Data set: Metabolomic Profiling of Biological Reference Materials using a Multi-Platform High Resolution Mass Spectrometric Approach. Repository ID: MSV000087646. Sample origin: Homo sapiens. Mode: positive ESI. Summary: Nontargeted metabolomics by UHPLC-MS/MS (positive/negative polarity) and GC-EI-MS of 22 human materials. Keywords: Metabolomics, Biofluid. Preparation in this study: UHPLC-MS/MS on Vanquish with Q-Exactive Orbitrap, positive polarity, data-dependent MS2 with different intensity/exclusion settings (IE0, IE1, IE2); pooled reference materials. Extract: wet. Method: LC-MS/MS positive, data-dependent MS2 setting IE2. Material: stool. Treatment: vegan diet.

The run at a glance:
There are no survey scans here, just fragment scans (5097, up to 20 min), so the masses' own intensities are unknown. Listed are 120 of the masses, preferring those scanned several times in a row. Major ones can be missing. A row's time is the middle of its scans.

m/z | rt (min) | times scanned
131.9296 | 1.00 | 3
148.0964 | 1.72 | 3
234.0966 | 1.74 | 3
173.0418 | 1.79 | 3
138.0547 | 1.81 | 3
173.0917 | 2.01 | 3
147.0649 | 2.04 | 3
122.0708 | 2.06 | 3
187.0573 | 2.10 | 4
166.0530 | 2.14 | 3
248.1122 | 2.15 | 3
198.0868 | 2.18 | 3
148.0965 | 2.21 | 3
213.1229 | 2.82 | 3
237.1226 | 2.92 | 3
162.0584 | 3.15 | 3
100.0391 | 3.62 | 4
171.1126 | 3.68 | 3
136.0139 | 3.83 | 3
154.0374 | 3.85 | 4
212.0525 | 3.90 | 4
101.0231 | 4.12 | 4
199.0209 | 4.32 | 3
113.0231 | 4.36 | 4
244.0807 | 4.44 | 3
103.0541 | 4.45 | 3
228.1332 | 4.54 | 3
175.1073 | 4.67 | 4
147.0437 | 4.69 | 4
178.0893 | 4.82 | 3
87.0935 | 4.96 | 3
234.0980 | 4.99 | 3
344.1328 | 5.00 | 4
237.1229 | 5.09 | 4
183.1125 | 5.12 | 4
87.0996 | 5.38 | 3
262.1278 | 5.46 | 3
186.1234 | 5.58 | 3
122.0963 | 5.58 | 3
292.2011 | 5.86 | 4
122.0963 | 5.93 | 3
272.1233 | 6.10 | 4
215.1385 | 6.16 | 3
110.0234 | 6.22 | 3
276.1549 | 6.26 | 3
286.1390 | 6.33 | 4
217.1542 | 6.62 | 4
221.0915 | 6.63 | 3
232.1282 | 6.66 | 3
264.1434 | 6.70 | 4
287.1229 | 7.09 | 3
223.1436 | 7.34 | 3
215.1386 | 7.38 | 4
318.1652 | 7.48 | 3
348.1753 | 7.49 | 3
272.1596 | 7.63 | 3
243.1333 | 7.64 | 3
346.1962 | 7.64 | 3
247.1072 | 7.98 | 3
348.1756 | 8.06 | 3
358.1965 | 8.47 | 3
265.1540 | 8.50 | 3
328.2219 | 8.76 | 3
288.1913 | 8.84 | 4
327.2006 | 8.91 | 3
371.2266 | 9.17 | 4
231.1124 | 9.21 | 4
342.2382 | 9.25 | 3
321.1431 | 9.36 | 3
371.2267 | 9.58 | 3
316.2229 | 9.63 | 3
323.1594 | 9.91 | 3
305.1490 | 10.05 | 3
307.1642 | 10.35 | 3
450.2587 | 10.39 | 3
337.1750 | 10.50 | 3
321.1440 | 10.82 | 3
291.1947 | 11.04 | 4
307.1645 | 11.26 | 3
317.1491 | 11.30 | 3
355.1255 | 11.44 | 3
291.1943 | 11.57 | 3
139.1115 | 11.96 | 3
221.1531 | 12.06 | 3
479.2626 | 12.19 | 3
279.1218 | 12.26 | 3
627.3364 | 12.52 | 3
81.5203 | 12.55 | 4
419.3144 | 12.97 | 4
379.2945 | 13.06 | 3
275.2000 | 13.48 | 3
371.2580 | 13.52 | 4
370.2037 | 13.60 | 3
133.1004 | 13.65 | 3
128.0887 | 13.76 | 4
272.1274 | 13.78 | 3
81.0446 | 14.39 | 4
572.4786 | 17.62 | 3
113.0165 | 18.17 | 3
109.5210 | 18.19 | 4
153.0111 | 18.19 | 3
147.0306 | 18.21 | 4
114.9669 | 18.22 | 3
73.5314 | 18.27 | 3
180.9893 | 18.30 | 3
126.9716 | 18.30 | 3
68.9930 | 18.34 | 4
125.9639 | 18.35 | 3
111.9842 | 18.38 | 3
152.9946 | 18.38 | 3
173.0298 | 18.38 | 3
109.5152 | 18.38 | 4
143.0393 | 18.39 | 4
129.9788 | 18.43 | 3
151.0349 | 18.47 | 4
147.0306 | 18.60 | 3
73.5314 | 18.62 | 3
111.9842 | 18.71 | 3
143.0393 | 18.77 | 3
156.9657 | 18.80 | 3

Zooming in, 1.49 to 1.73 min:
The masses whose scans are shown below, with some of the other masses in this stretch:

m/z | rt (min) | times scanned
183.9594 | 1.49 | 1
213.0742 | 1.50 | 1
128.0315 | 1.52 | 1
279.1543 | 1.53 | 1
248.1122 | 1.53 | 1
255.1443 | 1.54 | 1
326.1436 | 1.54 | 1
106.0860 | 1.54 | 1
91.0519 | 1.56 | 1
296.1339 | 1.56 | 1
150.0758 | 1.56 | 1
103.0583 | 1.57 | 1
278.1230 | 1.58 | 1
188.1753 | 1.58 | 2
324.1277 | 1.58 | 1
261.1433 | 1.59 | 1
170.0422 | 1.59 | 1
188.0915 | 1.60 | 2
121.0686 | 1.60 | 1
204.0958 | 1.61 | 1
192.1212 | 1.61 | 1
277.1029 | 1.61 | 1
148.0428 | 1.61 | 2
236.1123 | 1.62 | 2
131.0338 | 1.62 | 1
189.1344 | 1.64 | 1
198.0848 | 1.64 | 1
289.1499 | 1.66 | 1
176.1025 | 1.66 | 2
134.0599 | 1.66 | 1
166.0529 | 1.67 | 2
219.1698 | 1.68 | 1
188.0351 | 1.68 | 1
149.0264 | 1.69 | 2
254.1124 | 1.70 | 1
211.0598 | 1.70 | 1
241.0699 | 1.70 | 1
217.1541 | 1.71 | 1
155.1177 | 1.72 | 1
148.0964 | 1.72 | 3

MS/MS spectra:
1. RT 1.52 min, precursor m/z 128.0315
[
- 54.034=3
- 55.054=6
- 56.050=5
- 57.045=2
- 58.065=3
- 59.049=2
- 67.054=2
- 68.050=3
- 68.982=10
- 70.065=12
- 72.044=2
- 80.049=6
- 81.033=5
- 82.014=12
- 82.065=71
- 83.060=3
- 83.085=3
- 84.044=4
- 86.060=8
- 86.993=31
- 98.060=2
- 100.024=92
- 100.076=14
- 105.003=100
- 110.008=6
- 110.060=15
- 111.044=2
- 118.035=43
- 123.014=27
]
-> The ion is C3H7NNaO3+. Another ion of the same compound would help confirm this. Much of the strong signal is not assigned to this ion.

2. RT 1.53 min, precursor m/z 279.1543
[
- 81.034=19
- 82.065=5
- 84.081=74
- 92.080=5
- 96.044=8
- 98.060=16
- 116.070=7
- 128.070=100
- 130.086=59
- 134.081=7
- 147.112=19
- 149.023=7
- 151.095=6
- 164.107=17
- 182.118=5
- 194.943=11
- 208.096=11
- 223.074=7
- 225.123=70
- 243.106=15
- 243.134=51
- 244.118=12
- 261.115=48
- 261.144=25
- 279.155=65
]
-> Likely formula C11H22N2O6 ([M+H]+, ion C11H23N2O6+). Class: Carboxylic acids and derivatives.
Chance of each structure for C11H22N2O6 [M+H]+:
NC(CCCCNCC(=O)C(O)C(O)CO)C(=O)O 40%
NC(CCCCNCC1(O)OCC(O)C1O)C(=O)O 23%
something else 37%
Peak assignments:
81.034 C5H5O+
82.065 C5H8N+
84.081 C5H10N+
96.044 C5H6NO+
98.060 C5H8NO+
116.070 C5H10NO2+
128.070 C6H10NO2+
130.086 C6H12NO2+
134.081 C5H12NO3+
147.112 C6H15N2O2+
149.023 C8H5O3+
164.107 C10H14NO+
208.096 C11H14NO3+
225.123 C11H17N2O3+ (loss of 3 H2O)
243.134 C11H19N2O4+ (loss of 2 H2O)
244.118 C11H18NO5+ (loss of H2O + NH3)
261.144 C11H21N2O5+ (loss of H2O)
279.155 C11H23N2O6+ (precursor)

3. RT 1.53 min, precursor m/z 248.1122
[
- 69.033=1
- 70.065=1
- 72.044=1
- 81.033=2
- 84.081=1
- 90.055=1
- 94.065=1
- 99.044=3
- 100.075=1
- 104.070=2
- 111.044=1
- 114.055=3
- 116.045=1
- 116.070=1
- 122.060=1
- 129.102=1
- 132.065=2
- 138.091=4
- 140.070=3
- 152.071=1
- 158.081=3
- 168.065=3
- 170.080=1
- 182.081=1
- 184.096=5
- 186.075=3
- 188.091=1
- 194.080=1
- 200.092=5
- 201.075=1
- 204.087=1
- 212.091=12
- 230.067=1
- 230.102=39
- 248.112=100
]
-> Likely formula C10H17NO6 ([M+H]+, ion C10H18NO6+).
Peak assignments:
81.033 C5H5O+
99.044 C5H7O2+
104.070 C4H10NO2+
114.055 C5H8NO2+
132.065 C5H10NO3+
138.091 C8H12NO+
140.070 C7H10NO2+
158.081 C7H12NO3+ (loss of C3H6O3)
168.065 C8H10NO3+
184.096 C9H14NO3+ (loss of CH2O2 + H2O)
186.075 C8H12NO4+ (loss of C2H6O2)
200.092 C9H14NO4+ (loss of CH4O2)
212.091 C10H14NO4+ (loss of 2 H2O)
230.102 C10H16NO5+ (loss of H2O)
248.112 C10H18NO6+ (precursor)

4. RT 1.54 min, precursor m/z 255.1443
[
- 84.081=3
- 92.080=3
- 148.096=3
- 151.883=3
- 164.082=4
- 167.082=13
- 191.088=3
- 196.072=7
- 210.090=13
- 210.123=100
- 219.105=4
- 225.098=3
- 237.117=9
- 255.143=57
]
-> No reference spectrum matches. Formula candidates: C11H19N4O3+, score 0.50. Mass differences fit CH3NO to 210.123. Fragments with one fitting formula: 167.082 C8H11N2O2+.

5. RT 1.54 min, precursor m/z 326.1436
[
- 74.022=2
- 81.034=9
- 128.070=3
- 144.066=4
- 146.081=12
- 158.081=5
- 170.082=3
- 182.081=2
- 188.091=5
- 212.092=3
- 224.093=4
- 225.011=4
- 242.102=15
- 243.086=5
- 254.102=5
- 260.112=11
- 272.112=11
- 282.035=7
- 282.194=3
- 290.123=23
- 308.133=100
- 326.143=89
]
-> Level 3: related to the [M+H]+ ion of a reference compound, O=CC(NCC(O)C(O)CO)C(O)C(O)C(O)CO, with +C2H2O (+42.0106 Da). (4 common, 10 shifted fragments) That gives C12H23NO9 ([M+H]+). The scaffold is a hypothesis.
Peak assignments:
81.034 C5H5O+
128.070 C6H10NO2+
144.066 C6H10NO3+
146.081 C6H12NO3+
158.081 C7H12NO3+
170.082 C8H12NO3+
182.081 C9H12NO3+
188.091 C8H14NO4+
212.092 C10H14NO4+
242.102 C11H16NO5+
254.102 C12H16NO5+
260.112 C11H18NO6+
272.112 C12H18NO6+ (loss of 3 H2O)
290.123 C12H20NO7+ (loss of 2 H2O)
308.133 C12H22NO8+ (loss of H2O)
326.143 C12H24NO9+ (precursor)

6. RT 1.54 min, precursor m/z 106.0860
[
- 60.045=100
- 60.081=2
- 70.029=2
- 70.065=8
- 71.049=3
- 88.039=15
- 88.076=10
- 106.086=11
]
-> Likely formula C4H11NO2 ([M+H]+, ion C4H12NO2+).
Chance of each structure for C4H11NO2 [M+H]+:
Diethanolamine, OCCNCCO 13%
something else 87%
Peak assignments:
60.045 C2H6NO+ (loss of C2H6O)
70.065 C4H8N+ (loss of 2 H2O)
88.076 C4H10NO+ (loss of H2O)
106.086 C4H12NO2+ (precursor)

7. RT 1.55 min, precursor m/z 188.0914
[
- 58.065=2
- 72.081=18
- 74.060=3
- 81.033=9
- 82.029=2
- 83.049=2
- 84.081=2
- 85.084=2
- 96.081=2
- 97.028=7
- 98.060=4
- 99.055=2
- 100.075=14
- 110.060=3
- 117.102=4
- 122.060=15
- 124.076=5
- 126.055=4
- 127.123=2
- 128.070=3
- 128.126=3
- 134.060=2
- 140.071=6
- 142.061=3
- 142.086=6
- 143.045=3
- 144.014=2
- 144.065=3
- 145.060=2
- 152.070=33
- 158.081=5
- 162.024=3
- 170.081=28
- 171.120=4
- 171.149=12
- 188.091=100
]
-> The ion is C8H14NO4+.
Peak assignments:
58.065 C3H8N+
72.081 C4H10N+
74.060 C3H8NO+
81.033 C5H5O+
82.029 C4H4NO+
83.049 C5H7O+
84.081 C5H10N+
96.081 C6H10N+ (loss of C2H4O4)
97.028 C5H5O2+ (loss of C3H9NO2)
98.060 C5H8NO+ (loss of C3H6O3)
100.075 C5H10NO+ (loss of C3H4O3)
110.060 C6H8NO+ (loss of C2H6O3)
122.060 C7H8NO+
124.076 C7H10NO+ (loss of CH2O2 + H2O)
126.055 C6H8NO2+ (loss of C2H6O2)
128.070 C6H10NO2+ (loss of C2H4O2)
134.060 C8H8NO+ (loss of 3 H2O)
140.071 C7H10NO2+ (loss of CH4O2)
142.086 C7H12NO2+ (loss of CH2O2)
144.065 C6H10NO3+ (loss of C2H4O)
152.070 C8H10NO2+ (loss of 2 H2O)
158.081 C7H12NO3+ (loss of CH2O)
170.081 C8H12NO3+ (loss of H2O)
188.091 C8H14NO4+ (precursor)

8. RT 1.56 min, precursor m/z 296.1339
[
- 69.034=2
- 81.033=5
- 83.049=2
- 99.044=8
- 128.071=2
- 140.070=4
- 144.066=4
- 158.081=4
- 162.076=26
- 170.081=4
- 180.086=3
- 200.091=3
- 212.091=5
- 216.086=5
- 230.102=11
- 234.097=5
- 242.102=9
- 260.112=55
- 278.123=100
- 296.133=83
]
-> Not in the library, but it fragments like a known compound (O=CC(NCC(O)CO)C(O)C(O)C(O)CO) offset by +42.0106 = +C2H2O. (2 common, 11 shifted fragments) So [M+H]+ of C11H21NO8. The scaffold is a hypothesis.
Peak assignments:
99.044 C5H7O2+
128.071 C6H10NO2+
140.070 C7H10NO2+
144.066 C6H10NO3+
158.081 C7H12NO3+
170.081 C8H12NO3+
200.091 C9H14NO4+
212.091 C10H14NO4+
216.086 C9H14NO5+
230.102 C10H16NO5+
242.102 C11H16NO5+ (loss of 3 H2O)
260.112 C11H18NO6+ (loss of 2 H2O)
278.123 C11H20NO7+ (loss of H2O)
296.133 C11H22NO8+ (precursor)

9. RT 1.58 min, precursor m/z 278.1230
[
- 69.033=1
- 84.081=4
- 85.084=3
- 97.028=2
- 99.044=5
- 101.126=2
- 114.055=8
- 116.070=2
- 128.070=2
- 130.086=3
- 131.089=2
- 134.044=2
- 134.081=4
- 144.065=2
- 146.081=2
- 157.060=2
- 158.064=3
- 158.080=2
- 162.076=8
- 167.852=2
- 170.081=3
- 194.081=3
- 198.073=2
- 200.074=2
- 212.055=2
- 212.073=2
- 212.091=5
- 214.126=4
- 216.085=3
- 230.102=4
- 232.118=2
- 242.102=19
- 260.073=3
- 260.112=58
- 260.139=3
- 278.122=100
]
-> Appears at about the same time as scan 8, and the two masses fit one molecule, C11H21NO8, as [M+H]+ there and [M+H-H2O]+ here. That would make the ion C11H20NO7+.
Peak assignments:
84.081 C5H10N+
97.028 C5H5O2+
99.044 C5H7O2+
114.055 C5H8NO2+
130.086 C6H12NO2+
134.081 C5H12NO3+
144.065 C6H10NO3+
162.076 C6H12NO4+
170.081 C8H12NO3+
194.081 C10H12NO3+
212.091 C10H14NO4+
230.102 C10H16NO5+ (loss of CH4O2)
242.102 C11H16NO5+ (loss of 2 H2O)
260.112 C11H18NO6+ (loss of H2O)
278.122 C11H20NO7+ (precursor)

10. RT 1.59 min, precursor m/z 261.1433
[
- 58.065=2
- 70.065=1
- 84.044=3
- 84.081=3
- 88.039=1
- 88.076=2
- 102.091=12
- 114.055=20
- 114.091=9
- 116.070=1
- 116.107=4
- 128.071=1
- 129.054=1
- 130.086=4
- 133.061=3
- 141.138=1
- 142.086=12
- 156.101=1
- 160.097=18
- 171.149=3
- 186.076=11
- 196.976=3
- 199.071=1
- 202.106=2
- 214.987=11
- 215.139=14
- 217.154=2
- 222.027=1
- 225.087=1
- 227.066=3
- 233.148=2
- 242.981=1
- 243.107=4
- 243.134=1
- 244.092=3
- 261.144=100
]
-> Likely formula C11H20N2O5 ([M+H]+, ion C11H21N2O5+). Class: Carboxylic acids and derivatives.
Chance of each structure for C11H20N2O5 [M+H]+:
O=C(O)C(CCN1CCC1C(=O)O)NCCCO (in silico) 16%
something else 84%
Peak assignments:
58.065 C3H8N+
70.065 C4H8N+
84.044 C4H6NO+
84.081 C5H10N+
88.039 C3H6NO2+
88.076 C4H10NO+
102.091 C5H12NO+
114.055 C5H8NO2+
114.091 C6H12NO+
116.070 C5H10NO2+
116.107 C6H14NO+
128.071 C6H10NO2+
129.054 C6H9O3+
130.086 C6H12NO2+
133.061 C4H9N2O3+
141.138 C8H17N2+
142.086 C7H12NO2+
156.101 C8H14NO2+
160.097 C7H14NO3+
171.149 C9H19N2O+ (loss of C2H2O4)
186.076 C8H12NO4+ (loss of C3H9NO)
199.071 C8H11N2O4+
202.106 C9H16NO4+ (loss of C2H5NO)
215.139 C10H19N2O3+ (loss of CH2O2)
217.154 C10H21N2O3+ (loss of CO2)
233.148 C10H21N2O4+ (loss of CO)
243.134 C11H19N2O4+ (loss of H2O)
261.144 C11H21N2O5+ (precursor)

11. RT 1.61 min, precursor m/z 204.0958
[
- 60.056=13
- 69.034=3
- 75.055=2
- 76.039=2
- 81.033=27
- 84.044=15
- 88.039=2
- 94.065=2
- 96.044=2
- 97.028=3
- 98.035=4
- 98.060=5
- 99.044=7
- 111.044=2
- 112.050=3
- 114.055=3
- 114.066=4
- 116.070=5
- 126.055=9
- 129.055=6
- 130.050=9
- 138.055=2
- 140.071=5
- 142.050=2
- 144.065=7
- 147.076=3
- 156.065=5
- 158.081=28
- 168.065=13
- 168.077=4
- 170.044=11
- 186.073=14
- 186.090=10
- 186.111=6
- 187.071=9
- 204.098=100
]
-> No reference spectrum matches. No confident formula. Fragments with one fitting formula: 158.081 C7H12NO3+, 156.065 C7H10NO3+, 147.076 C5H11N2O3+, 144.065 C6H10NO3+, 142.050 C6H8NO3+, 130.050 C5H8NO3+, 126.055 C6H8NO2+, 116.070 C5H10NO2+, 114.055 C5H8NO2+, 112.050 C4H6N3O+, 99.044 C5H7O2+, 98.060 C5H8NO+, 98.035 C3H4N3O+, 97.028 C5H5O2+, 96.044 C5H6NO+, 84.044 C4H6NO+, 76.039 C2H6NO2+, 75.055 C2H7N2O+.

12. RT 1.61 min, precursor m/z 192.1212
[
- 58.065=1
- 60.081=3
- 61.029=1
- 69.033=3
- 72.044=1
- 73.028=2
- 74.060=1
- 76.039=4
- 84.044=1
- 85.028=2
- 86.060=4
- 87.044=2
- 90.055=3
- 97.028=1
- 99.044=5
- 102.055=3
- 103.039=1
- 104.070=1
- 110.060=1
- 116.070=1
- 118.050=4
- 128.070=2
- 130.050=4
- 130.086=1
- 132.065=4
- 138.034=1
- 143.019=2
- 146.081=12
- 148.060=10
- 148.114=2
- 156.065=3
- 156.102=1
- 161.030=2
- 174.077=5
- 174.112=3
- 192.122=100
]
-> Likely formula C8H17NO4 ([M+H]+, ion C8H18NO4+).
Peak assignments:
58.065 C3H8N+
60.081 C3H10N+
61.029 C2H5O2+
69.033 C4H5O+
72.044 C3H6NO+
73.028 C3H5O2+
74.060 C3H8NO+
76.039 C2H6NO2+
84.044 C4H6NO+
85.028 C4H5O2+
86.060 C4H8NO+
87.044 C4H7O2+
90.055 C3H8NO2+
97.028 C5H5O2+
99.044 C5H7O2+
102.055 C4H8NO2+ (loss of C4H10O2)
103.039 C4H7O3+ (loss of C4H11NO)
104.070 C4H10NO2+ (loss of C4H8O2)
110.060 C6H8NO+
116.070 C5H10NO2+ (loss of C3H8O2)
118.050 C4H8NO3+ (loss of C4H10O)
128.070 C6H10NO2+
130.050 C5H8NO3+
130.086 C6H12NO2+ (loss of C2H6O2)
132.065 C5H10NO3+ (loss of C3H8O)
146.081 C6H12NO3+ (loss of C2H6O)
148.060 C5H10NO4+ (loss of C3H8)
156.102 C8H14NO2+ (loss of 2 H2O)
174.112 C8H16NO3+ (loss of H2O)
192.122 C8H18NO4+ (precursor)

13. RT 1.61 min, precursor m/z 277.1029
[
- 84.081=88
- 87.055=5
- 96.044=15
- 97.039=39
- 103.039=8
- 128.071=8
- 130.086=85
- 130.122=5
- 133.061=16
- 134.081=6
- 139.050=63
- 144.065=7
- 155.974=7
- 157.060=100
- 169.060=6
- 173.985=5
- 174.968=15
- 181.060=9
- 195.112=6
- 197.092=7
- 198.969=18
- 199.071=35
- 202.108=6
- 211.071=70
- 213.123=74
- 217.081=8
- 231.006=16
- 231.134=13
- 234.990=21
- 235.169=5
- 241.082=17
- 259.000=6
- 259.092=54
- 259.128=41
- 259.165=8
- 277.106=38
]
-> Tentative composition C10H17N2O7+.
Peak assignments:
84.081 C5H10N+
87.055 C3H7N2O+
96.044 C5H6NO+
97.039 C4H5N2O+
103.039 C4H7O3+
128.071 C6H10NO2+
130.086 C6H12NO2+
130.122 C7H16NO+
133.061 C4H9N2O3+
134.081 C5H12NO3+
139.050 C6H7N2O2+
144.065 C6H10NO3+
157.060 C6H9N2O3+
169.060 C7H9N2O3+
181.060 C8H9N2O3+
197.092 C9H13N2O3+ (loss of CH4O4)
199.071 C8H11N2O4+ (loss of C2H6O3)
202.108 C9H16NO4+ (loss of CHNO3)
211.071 C9H11N2O4+
217.081 C8H13N2O5+ (loss of C2H4O2)
241.082 C10H13N2O5+ (loss of 2 H2O)
259.092 C10H15N2O6+ (loss of H2O)
277.106 C10H17N2O7+ (precursor)

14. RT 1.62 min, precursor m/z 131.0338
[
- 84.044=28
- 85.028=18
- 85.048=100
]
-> Likely formula C5H6O4 ([M+H]+, ion C5H7O4+). Much of the strong signal is not assigned to this ion.

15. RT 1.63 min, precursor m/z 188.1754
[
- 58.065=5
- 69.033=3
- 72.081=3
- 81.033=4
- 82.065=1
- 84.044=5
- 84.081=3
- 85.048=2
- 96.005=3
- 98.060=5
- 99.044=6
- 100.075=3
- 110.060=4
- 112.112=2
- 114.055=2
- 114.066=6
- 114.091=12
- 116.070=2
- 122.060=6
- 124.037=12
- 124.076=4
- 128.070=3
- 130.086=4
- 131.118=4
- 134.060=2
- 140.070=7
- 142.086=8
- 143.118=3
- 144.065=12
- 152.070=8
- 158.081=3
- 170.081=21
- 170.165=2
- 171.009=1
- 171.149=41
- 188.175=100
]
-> Tentatively N8-Acetylspermidine, CC(=O)NCCCCNCCCN (C9H21N3O, [M+H]+).

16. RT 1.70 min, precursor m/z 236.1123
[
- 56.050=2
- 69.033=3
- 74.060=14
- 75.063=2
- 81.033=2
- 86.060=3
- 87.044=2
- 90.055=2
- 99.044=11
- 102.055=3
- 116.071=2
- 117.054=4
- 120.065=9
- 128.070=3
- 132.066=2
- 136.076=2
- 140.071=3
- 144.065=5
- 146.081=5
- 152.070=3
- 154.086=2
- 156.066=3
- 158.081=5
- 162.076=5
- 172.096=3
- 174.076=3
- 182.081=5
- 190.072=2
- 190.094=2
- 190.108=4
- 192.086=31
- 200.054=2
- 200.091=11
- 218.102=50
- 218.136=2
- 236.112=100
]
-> Likely formula C9H17NO6 ([M+H]+, ion C9H18NO6+).
Peak assignments:
69.033 C4H5O+
74.060 C3H8NO+
81.033 C5H5O+
86.060 C4H8NO+
87.044 C4H7O2+
99.044 C5H7O2+
102.055 C4H8NO2+
117.054 C5H9O3+
120.065 C4H10NO3+
128.070 C6H10NO2+
136.076 C8H10NO+
140.071 C7H10NO2+
144.065 C6H10NO3+ (loss of C3H8O3)
146.081 C6H12NO3+ (loss of C3H6O3)
152.070 C8H10NO2+
156.066 C7H10NO3+
158.081 C7H12NO3+ (loss of C2H6O3)
162.076 C6H12NO4+ (loss of C3H6O2)
172.096 C8H14NO3+ (loss of CH2O2 + H2O)
174.076 C7H12NO4+ (loss of C2H6O2)
182.081 C9H12NO3+ (loss of 3 H2O)
190.072 C7H12NO5+ (loss of C2H6O)
190.108 C8H16NO4+ (loss of CH2O2)
192.086 C7H14NO5+ (loss of C2H4O)
200.091 C9H14NO4+ (loss of 2 H2O)
218.102 C9H16NO5+ (loss of H2O)
236.112 C9H18NO6+ (precursor)

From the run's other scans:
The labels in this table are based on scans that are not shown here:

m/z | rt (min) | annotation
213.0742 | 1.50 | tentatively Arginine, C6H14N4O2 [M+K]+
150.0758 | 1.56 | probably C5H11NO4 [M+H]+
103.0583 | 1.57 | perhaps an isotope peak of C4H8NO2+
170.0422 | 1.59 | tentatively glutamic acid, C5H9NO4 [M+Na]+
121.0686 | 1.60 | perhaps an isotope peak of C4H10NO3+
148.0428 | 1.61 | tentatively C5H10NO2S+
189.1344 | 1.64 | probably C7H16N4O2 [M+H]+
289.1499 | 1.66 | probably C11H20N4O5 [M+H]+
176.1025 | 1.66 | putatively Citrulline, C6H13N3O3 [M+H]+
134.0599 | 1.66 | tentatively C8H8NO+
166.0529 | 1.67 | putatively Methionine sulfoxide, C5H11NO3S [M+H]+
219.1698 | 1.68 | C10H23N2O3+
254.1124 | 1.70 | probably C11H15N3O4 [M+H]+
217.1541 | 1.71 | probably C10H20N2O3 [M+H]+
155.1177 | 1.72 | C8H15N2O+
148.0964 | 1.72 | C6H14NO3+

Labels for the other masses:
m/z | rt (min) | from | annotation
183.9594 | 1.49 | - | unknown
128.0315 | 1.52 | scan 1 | probably C3H7NNaO3+ (the spectrum may be mixed)
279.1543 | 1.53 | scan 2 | probably C11H22N2O6 [M+H]+
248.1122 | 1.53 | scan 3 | probably C10H17NO6 [M+H]+
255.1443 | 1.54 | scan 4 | unknown
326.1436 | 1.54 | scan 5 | probably C12H23NO9 [M+H]+
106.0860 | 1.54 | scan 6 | probably C4H11NO2 [M+H]+
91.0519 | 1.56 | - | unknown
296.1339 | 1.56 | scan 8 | probably C11H21NO8 [M+H]+
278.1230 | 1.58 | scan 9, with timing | probably [M+H-H2O]+ of the molecule that gives 296.1339 (C11H21NO8)
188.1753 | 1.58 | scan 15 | tentatively N8-Acetylspermidine, C9H21N3O [M+H]+
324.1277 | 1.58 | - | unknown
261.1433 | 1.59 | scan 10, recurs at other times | probably C11H20N2O5 [M+H]+ (perhaps background, or a peak's tail)
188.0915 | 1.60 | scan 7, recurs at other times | C8H14NO4+ (perhaps background, or a peak's tail)
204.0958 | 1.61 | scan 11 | unknown
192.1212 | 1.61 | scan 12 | probably C8H17NO4 [M+H]+
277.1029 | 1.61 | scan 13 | tentatively C10H17N2O7+
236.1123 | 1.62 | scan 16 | probably C9H17NO6 [M+H]+
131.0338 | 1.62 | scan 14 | probably C5H6O4 [M+H]+ (the spectrum may be mixed)
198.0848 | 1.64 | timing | probably [M+Na]+ of the molecule that gives 176.1025 (putatively Citrulline)
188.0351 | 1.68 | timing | probably [M+Na]+ of the molecule that gives 166.0529 (putatively Methionine sulfoxide)
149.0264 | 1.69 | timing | probably [M+H-NH3]+ of the molecule that gives 166.0529 (putatively Methionine sulfoxide)
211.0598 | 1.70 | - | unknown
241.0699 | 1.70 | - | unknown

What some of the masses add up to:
- At 1.56 min, 2 masses probably come from one molecule, C11H21NO8: 296.1339 [M+H]+ and 278.1230 [M+H-H2O]+.
- At 1.66 min, 2 masses probably come from one molecule, putatively Citrulline (C6H13N3O3): 176.1025 [M+H]+ and 198.0848 [M+Na]+.
- At 1.67 min, 3 masses probably come from one molecule, putatively Methionine sulfoxide (C5H11NO3S): 166.0529 [M+H]+, 188.0351 [M+Na]+ and 149.0264 [M+H-NH3]+.